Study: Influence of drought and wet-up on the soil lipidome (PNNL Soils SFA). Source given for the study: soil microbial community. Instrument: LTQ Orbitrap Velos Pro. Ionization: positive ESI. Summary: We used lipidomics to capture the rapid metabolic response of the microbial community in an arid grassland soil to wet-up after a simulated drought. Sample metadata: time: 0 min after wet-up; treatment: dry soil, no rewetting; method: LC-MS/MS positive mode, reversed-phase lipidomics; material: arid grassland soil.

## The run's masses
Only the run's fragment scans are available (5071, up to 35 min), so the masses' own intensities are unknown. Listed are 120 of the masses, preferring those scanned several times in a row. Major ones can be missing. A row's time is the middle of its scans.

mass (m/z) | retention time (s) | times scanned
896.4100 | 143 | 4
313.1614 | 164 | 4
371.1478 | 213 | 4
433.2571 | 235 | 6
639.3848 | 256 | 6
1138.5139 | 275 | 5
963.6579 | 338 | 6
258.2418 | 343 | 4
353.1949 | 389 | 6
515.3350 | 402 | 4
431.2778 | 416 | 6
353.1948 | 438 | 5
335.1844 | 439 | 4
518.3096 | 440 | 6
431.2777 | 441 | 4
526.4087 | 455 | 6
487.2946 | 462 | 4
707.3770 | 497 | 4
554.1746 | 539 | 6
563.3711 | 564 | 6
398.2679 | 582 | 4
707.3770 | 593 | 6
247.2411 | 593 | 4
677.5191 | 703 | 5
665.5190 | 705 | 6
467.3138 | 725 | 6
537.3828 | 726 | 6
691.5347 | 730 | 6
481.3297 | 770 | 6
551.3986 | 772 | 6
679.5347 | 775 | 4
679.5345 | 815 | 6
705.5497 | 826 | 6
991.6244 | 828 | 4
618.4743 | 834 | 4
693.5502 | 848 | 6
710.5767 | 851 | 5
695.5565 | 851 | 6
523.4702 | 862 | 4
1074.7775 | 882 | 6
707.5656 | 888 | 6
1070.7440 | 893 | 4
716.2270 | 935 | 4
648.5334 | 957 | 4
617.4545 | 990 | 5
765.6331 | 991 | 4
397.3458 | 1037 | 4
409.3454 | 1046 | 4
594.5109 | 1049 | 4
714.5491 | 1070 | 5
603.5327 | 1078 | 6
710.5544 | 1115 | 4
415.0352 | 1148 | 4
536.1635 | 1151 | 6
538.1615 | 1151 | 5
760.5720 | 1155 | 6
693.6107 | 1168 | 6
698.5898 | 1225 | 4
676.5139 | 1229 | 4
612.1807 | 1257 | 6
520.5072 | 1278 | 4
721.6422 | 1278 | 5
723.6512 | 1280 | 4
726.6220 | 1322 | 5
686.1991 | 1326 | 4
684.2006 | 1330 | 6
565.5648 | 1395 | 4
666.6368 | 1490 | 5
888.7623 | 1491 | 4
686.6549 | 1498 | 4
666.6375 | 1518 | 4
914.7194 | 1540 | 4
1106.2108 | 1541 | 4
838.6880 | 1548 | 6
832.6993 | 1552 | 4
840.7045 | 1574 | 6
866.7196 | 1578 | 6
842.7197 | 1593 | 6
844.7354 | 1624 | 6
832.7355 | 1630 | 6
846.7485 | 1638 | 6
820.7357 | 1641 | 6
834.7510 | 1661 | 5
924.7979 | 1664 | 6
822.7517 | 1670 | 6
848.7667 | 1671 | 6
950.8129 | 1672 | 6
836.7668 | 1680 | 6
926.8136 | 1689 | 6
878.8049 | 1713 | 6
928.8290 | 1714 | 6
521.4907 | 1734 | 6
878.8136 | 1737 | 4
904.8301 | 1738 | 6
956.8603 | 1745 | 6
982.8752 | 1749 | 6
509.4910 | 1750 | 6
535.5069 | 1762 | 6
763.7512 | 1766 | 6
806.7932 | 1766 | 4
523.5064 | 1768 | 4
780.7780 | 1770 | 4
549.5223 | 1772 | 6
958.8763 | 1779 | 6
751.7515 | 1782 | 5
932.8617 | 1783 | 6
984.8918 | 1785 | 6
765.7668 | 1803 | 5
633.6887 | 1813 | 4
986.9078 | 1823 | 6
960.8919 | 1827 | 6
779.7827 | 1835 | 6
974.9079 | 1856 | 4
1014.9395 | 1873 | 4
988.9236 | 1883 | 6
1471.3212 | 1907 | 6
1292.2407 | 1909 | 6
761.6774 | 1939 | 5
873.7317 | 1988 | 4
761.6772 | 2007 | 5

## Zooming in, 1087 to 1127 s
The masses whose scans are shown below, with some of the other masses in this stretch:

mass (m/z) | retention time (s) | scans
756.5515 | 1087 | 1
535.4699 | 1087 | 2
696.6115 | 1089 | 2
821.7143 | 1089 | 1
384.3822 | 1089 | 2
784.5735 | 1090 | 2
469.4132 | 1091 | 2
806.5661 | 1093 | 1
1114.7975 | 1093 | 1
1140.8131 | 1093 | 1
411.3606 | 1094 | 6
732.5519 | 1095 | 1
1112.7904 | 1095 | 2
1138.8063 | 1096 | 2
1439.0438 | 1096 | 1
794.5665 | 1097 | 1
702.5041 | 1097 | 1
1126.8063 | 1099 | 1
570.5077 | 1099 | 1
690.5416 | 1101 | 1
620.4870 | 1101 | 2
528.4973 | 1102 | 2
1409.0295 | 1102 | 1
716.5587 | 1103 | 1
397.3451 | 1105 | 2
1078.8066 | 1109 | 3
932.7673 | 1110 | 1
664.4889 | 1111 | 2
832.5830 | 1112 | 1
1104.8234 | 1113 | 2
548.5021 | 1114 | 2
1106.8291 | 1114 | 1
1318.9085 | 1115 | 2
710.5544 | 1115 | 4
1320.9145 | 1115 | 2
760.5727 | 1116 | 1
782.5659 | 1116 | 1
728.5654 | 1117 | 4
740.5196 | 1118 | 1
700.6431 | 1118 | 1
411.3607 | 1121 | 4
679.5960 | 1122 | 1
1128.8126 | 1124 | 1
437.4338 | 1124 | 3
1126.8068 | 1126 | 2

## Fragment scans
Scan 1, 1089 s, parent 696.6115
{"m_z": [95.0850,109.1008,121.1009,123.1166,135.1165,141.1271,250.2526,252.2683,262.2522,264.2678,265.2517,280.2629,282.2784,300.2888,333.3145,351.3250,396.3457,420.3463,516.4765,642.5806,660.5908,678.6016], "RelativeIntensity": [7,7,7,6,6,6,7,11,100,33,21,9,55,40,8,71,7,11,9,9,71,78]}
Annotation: A weak lead: Cer 42:2;O5, C42H81NO6, [M+H]+.
Peak assignments: 678.6016 C42H80NO5+ loss of H2O; 660.5908 C42H78NO4+ loss of 2 H2O; 642.5806 C42H76NO3+ loss of 3 H2O; 396.3457 C24H46NO3+; 351.3250 C23H43O2+; 333.3145 C23H41O+; 300.2888 C18H38NO2+; 282.2784 C18H36NO+; 280.2629 C18H34NO+; 265.2517 C18H33O+; 264.2678 C18H34N+; 262.2522 C18H32N+; 252.2683 C17H34N+; 250.2526 C17H32N+; 141.1271 C9H17O+; 135.1165 C10H15+; 123.1166 C9H15+; 121.1009 C9H13+; 109.1008 C8H13+; 95.0850 C7H11+

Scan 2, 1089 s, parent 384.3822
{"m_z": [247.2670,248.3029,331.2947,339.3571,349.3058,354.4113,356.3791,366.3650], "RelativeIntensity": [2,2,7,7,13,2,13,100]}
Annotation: Best ion formula, uncertain: C24H50NO2+. Some main peaks are unassigned, so the spectrum may be mixed.

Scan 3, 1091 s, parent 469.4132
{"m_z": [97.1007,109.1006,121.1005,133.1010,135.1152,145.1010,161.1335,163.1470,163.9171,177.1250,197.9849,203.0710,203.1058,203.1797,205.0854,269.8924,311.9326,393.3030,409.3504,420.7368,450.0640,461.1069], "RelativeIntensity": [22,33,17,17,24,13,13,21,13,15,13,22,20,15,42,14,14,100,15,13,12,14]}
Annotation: The ion is C31H53N2O+. This scan alone may not settle the call.

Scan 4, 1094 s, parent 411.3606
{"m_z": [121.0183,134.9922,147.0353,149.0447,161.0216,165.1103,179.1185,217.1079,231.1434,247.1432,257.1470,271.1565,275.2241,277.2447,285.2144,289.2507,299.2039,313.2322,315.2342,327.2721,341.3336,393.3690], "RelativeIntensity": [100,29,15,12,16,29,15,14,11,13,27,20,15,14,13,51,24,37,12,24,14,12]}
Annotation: The ion is C29H47O+. This scan alone may not settle the call. Some main peaks are unassigned, so the spectrum may be mixed.

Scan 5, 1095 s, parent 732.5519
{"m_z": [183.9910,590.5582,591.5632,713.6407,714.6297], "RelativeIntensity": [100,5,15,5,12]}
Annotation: Best ion formula, uncertain: C40H79NO8P+. This scan alone may not settle the call.
Peak assignments: 183.9910 C7H5O4P+•

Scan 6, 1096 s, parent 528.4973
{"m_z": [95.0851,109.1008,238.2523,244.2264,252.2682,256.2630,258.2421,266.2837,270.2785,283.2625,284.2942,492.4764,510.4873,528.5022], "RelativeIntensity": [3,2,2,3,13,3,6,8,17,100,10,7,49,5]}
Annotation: A weak lead: Cer 32:0;O3, C32H65NO4, [M+H]+.
Peak assignments: 528.5022 C32H66NO4+ precursor; 510.4873 C32H64NO3+ loss of H2O; 492.4764 C32H62NO2+ loss of 2 H2O; 284.2942 C18H38NO+; 283.2625 C18H35O2+; 270.2785 C17H36NO+; 266.2837 C18H36N+; 258.2421 C15H32NO2+; 252.2682 C17H34N+

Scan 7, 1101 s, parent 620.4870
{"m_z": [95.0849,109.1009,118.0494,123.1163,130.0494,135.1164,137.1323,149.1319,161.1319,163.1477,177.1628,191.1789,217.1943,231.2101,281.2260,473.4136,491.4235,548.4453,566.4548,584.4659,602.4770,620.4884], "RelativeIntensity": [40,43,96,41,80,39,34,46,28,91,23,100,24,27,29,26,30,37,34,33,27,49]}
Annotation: C37H66NO6+; most likely C37H65NO6 as [M+H]+. No structure assigned.
Peak assignments: 620.4884 C37H66NO6+ precursor; 602.4770 C37H64NO5+ loss of H2O; 584.4659 C37H62NO4+ loss of 2 H2O; 566.4548 C37H60NO3+ loss of 3 H2O; 548.4453 C37H58NO2+; 491.4235 C35H55O+; 473.4136 C35H53+; 281.2260 C21H29+; 231.2101 C17H27+; 217.1943 C16H25+; 191.1789 C14H23+; 177.1628 C13H21+; 163.1477 C12H19+; 161.1319 C12H17+; 149.1319 C11H17+; 137.1323 C10H17+; 135.1164 C10H15+; 130.0494 C5H8NO3+; 123.1163 C9H15+; 118.0494 C4H8NO3+; 109.1009 C8H13+; 95.0849 C7H11+

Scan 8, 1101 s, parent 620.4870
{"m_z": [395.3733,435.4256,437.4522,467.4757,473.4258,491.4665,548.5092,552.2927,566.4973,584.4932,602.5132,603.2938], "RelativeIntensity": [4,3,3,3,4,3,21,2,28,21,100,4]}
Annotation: The ion is C37H66NO6+. This scan alone may not settle the call. Some main peaks are unassigned, so the spectrum may be mixed.

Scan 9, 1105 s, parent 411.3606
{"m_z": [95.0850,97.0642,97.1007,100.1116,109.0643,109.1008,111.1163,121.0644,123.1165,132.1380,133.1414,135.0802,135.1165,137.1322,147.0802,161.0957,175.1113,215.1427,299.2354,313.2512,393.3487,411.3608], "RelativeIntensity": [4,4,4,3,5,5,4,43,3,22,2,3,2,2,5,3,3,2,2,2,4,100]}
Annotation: C29H47O+; most likely C29H46O as [M+H]+. No structure assigned.
Possible structures for C29H46O [M+H]+ (probability): 48% CCC(CCC(C)C1CCC2C3CC=C4CC(=O)C=CC4(C)C3CCC12C)C(C)C; 5% 5DFB5B8A-B23B-476A-A16D-E3081D5A7195, CCC(CCC(C)C1CCC2C3CCC4=CC=CC(=O)C4(C)C3CCC12C)C(C)C; 47% not listed
Peak assignments: 411.3608 C29H47O+ precursor; 393.3487 C29H45+ loss of H2O; 313.2512 C22H33O+ loss of C7H14; 299.2354 C21H31O+; 215.1427 C15H19O+; 175.1113 C12H15O+; 161.0957 C11H13O+; 147.0802 C10H11O+; 137.1322 C10H17+; 135.1165 C10H15+; 135.0802 C9H11O+; 123.1165 C9H15+; 121.0644 C8H9O+; 111.1163 C8H15+; 109.1008 C8H13+; 109.0643 C7H9O+; 97.1007 C7H13+; 97.0642 C6H9O+; 95.0850 C7H11+

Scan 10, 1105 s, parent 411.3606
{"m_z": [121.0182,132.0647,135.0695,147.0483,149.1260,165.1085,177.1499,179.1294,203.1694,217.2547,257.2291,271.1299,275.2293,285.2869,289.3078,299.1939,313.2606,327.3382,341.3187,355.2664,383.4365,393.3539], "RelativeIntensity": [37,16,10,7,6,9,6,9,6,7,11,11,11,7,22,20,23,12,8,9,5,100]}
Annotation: Best ion formula, uncertain: C29H47O+. Some main peaks are unassigned, so the spectrum may be mixed.

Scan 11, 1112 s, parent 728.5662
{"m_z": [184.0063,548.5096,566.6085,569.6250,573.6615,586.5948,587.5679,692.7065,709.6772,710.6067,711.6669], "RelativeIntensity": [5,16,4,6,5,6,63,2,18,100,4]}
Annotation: Best ion formula, uncertain: C41H78NO9+. This scan alone may not settle the call. Some main peaks are unassigned, so the spectrum may be mixed.

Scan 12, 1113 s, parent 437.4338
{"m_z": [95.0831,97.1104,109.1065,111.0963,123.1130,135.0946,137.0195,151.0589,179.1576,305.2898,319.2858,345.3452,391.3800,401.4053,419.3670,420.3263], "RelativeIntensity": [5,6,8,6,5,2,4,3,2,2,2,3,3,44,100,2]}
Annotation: The ion is C29H57O2+. This scan alone may not settle the call. Some main peaks are unassigned, so the spectrum may be mixed.

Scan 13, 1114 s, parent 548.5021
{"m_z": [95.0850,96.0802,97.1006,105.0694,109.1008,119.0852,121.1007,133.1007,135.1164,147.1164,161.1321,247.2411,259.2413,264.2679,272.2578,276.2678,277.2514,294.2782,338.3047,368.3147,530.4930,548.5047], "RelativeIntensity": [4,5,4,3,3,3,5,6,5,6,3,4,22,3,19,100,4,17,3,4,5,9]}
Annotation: The ion is C35H66NO3+.
Peak assignments: 548.5047 C35H66NO3+ precursor; 530.4930 C35H64NO2+ loss of H2O; 294.2782 C19H36NO+; 277.2514 C19H33O+; 276.2678 C19H34N+; 272.2578 C16H34NO2+; 259.2413 C19H31+; 147.1164 C11H15+; 135.1164 C10H15+; 133.1007 C10H13+; 121.1007 C9H13+; 96.0802 C6H10N+; 95.0850 C7H11+

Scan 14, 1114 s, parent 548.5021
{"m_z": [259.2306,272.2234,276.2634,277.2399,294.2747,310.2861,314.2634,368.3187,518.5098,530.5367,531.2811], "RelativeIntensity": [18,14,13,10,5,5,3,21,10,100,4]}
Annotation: The ion is C35H66NO3+. This scan alone may not settle the call. Some main peaks are unassigned, so the spectrum may be mixed.

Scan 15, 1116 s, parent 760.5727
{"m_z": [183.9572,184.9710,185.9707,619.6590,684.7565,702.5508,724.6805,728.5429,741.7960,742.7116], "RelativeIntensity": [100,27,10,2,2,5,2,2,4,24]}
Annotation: Best ion formula, uncertain: C42H81NO8P+. What was isolated is the M+2 isotope of that ion.

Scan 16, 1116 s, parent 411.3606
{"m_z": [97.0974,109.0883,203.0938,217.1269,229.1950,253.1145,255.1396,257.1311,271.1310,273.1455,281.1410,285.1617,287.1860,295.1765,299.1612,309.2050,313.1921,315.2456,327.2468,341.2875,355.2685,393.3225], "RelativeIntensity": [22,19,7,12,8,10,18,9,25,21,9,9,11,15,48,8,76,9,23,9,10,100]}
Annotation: The ion is C29H47O+. This scan alone may not settle the call. Some main peaks are unassigned, so the spectrum may be mixed.

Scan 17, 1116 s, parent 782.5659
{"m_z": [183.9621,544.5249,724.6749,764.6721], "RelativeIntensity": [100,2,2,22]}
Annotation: Best ion formula, uncertain: C44H81NO8P+.

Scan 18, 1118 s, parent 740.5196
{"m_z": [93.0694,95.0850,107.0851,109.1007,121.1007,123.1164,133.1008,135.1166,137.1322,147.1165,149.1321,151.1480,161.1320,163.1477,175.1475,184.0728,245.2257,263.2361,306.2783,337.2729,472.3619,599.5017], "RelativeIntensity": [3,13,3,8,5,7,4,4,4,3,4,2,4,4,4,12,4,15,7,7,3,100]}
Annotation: The ion is C41H75NO8P+.
Peak assignments: 599.5017 C39H67O4+; 337.2729 C21H37O3+; 306.2783 C20H36NO+; 263.2361 C18H31O+; 184.0728 C5H15NO4P+; 137.1322 C10H17+; 133.1008 C10H13+; 123.1164 C9H15+; 121.1007 C9H13+; 109.1007 C8H13+; 95.0850 C7H11+

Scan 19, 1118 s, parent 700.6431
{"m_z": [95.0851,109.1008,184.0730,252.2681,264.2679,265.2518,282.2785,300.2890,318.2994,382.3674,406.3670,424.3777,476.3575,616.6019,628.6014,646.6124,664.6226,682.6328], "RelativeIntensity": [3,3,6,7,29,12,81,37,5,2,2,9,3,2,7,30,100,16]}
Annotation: The ion is C42H86NO6+.
Peak assignments: 682.6328 C42H84NO5+ loss of H2O; 664.6226 C42H82NO4+ loss of 2 H2O; 646.6124 C42H80NO3+ loss of 3 H2O; 628.6014 C42H78NO2+; 318.2994 C18H40NO3+; 300.2890 C18H38NO2+; 282.2785 C18H36NO+; 265.2518 C18H33O+; 264.2679 C18H34N+; 252.2681 C17H34N+

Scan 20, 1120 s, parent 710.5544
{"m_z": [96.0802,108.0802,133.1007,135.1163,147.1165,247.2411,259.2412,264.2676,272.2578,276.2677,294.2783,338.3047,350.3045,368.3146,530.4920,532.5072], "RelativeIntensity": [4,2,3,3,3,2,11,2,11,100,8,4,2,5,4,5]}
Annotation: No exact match. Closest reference: HexCer 34:3;O2 ([M+H]+ 696.5409), shifted by +14.0157 (+CH2). That gives C41H75NO8 ([M+H]+). Most simply one more CH2 (methylated form or homolog), position undetermined. The link is tentative.
Peak assignments: 532.5072 C35H66NO2+; 530.4920 C35H64NO2+; 368.3146 C22H42NO3+; 350.3045 C22H40NO2+; 338.3047 C21H40NO2+; 294.2783 C19H36NO+; 276.2677 C19H34N+; 272.2578 C16H34NO2+; 264.2676 C18H34N+; 259.2412 C19H31+; 247.2411 C18H31+; 147.1165 C11H15+; 135.1163 C10H15+; 133.1007 C10H13+; 108.0802 C7H10N+

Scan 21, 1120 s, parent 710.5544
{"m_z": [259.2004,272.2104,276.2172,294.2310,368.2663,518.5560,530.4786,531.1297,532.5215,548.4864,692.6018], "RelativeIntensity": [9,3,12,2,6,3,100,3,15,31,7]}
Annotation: A weak lead: HexCer 35:2;O3, C41H77NO9, [M+H-H2O]+. This scan alone may not settle the call.
Peak assignments: 548.4864 C31H66NO6+; 530.4786 C31H64NO5+; 276.2172 C14H30NO4+

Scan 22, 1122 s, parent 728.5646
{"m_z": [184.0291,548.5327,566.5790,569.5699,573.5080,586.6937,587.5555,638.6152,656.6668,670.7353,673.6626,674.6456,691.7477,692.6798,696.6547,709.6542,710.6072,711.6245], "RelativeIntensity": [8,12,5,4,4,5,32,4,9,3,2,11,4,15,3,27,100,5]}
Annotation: Best ion formula, uncertain: C41H78NO9+. This scan alone may not settle the call. Some main peaks are unassigned, so the spectrum may be mixed.

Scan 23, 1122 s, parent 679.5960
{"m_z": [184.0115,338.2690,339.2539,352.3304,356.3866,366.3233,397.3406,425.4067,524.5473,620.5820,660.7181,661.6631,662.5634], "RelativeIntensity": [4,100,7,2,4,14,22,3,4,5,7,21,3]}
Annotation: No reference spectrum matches. Formula candidates: C41H79N2O5+ 0.71. Assuming C41H79N2O5+: fragment formulas: 397.3406 C23H45N2O3+, 356.3866 C23H50NO+, 338.2690 C20H36NO3+.

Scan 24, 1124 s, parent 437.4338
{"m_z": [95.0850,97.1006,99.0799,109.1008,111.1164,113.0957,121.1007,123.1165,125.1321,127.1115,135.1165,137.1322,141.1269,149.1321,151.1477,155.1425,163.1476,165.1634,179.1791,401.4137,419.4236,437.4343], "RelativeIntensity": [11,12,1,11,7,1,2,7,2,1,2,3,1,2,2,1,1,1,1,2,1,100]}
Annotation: The ion is C29H57O2+.
Peak assignments: 437.4343 C29H57O2+ precursor; 419.4236 C29H55O+ loss of H2O; 401.4137 C29H53+ loss of 2 H2O; 179.1791 C13H23+; 165.1634 C12H21+; 163.1476 C12H19+; 155.1425 C10H19O+; 151.1477 C11H19+; 149.1321 C11H17+; 141.1269 C9H17O+; 137.1322 C10H17+; 135.1165 C10H15+; 127.1115 C8H15O+; 125.1321 C9H17+; 123.1165 C9H15+; 121.1007 C9H13+; 113.0957 C7H13O+; 111.1164 C8H15+; 109.1008 C8H13+; 99.0799 C6H11O+; 97.1006 C7H13+; 95.0850 C7H11+

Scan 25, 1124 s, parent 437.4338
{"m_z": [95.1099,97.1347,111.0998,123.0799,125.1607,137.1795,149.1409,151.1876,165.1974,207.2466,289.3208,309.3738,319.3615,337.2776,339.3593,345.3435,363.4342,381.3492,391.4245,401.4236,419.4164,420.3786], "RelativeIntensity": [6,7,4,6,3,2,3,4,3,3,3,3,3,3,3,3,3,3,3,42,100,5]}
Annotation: The ion is C29H57O2+. This scan alone may not settle the call.

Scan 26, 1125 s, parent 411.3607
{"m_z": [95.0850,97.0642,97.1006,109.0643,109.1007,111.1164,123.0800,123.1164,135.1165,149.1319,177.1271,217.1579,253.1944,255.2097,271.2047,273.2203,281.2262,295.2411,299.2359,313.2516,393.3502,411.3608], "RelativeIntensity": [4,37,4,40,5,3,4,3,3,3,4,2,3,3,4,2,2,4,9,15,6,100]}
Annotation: C29H47O+; most likely C29H46O as [M+H]+. No structure assigned. Class: Steroids and steroid derivatives.
Possible structures for C29H46O [M+H]+ (probability): 21% Stigmasta-4,22-dien-3-one, CCC(C=CC(C)C1CCC2C3CCC4=CC(=O)CCC4(C)C3CCC12C)C(C)C; 3% C=C(CCC(C)C1CCC2C3CCC4=CC(=O)CCC4(C)C3CCC12C)C(C)CC; 76% not listed
Peak assignments: 411.3608 C29H47O+ precursor; 393.3502 C29H45+ loss of H2O; 313.2516 C22H33O+ loss of C7H14; 299.2359 C21H31O+; 295.2411 C22H31+; 281.2262 C21H29+; 273.2203 C19H29O+; 271.2047 C19H27O+; 255.2097 C19H27+; 253.1944 C19H25+; 217.1579 C15H21O+; 177.1271 C12H17O+; 149.1319 C11H17+; 135.1165 C10H15+; 123.1164 C9H15+; 123.0800 C8H11O+; 111.1164 C8H15+; 109.1007 C8H13+; 109.0643 C7H9O+; 97.1006 C7H13+; 97.0642 C6H9O+; 95.0850 C7H11+

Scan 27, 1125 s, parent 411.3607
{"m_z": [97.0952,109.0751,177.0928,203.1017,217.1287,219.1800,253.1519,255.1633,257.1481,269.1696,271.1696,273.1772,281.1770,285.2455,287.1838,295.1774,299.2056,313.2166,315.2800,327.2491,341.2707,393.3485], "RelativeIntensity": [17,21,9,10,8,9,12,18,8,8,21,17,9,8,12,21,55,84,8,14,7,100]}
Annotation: C29H47O+; most likely C29H46O as [M+H]+. No structure assigned. Some main peaks are unassigned, so the spectrum may be mixed.

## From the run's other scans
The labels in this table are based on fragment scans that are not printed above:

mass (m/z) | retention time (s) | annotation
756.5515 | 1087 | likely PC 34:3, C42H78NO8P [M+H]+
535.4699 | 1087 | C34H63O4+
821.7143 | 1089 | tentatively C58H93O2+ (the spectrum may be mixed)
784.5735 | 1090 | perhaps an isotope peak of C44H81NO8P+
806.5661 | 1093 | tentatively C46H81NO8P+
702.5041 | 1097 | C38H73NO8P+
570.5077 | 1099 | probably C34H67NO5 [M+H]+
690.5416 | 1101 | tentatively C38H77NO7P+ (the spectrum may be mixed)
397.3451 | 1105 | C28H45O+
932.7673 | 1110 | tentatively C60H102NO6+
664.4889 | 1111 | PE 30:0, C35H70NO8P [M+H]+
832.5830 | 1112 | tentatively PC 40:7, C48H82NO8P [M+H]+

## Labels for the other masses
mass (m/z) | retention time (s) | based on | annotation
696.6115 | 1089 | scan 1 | tentatively Cer 42:2;O5, C42H81NO6 [M+H]+
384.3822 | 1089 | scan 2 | tentatively C24H50NO2+ (the spectrum may be mixed)
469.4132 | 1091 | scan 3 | probably C31H53N2O+
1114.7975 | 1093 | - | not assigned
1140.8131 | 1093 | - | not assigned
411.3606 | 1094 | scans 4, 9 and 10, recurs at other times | probably C29H46O [M+H]+ (perhaps background, or a peak's tail)
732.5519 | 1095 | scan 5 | tentatively C40H79NO8P+
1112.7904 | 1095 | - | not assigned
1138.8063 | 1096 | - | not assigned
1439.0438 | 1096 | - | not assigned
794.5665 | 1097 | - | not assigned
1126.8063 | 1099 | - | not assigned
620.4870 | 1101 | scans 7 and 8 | probably C37H65NO6 [M+H]+
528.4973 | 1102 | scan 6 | tentatively Cer 32:0;O3, C32H65NO4 [M+H]+
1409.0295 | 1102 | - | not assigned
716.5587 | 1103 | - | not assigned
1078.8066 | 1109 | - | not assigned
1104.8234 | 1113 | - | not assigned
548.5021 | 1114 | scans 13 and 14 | C35H66NO3+
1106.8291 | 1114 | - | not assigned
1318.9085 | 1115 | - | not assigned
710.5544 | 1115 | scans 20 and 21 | tentatively HexCer 35:2;O3, C41H77NO9 [M+H-H2O]+
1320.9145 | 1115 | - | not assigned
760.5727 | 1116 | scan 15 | perhaps an isotope peak of C42H81NO8P+
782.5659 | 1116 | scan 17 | tentatively C44H81NO8P+
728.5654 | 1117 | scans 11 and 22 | tentatively C41H78NO9+ (the spectrum may be mixed)
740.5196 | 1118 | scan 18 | C41H75NO8P+
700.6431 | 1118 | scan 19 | C42H86NO6+
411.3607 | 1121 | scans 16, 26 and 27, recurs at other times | probably C29H46O [M+H]+ (perhaps background, or a peak's tail)
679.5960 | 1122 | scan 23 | not assigned
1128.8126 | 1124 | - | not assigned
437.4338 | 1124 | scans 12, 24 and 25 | probably C29H57O2+ (the spectrum may be mixed)
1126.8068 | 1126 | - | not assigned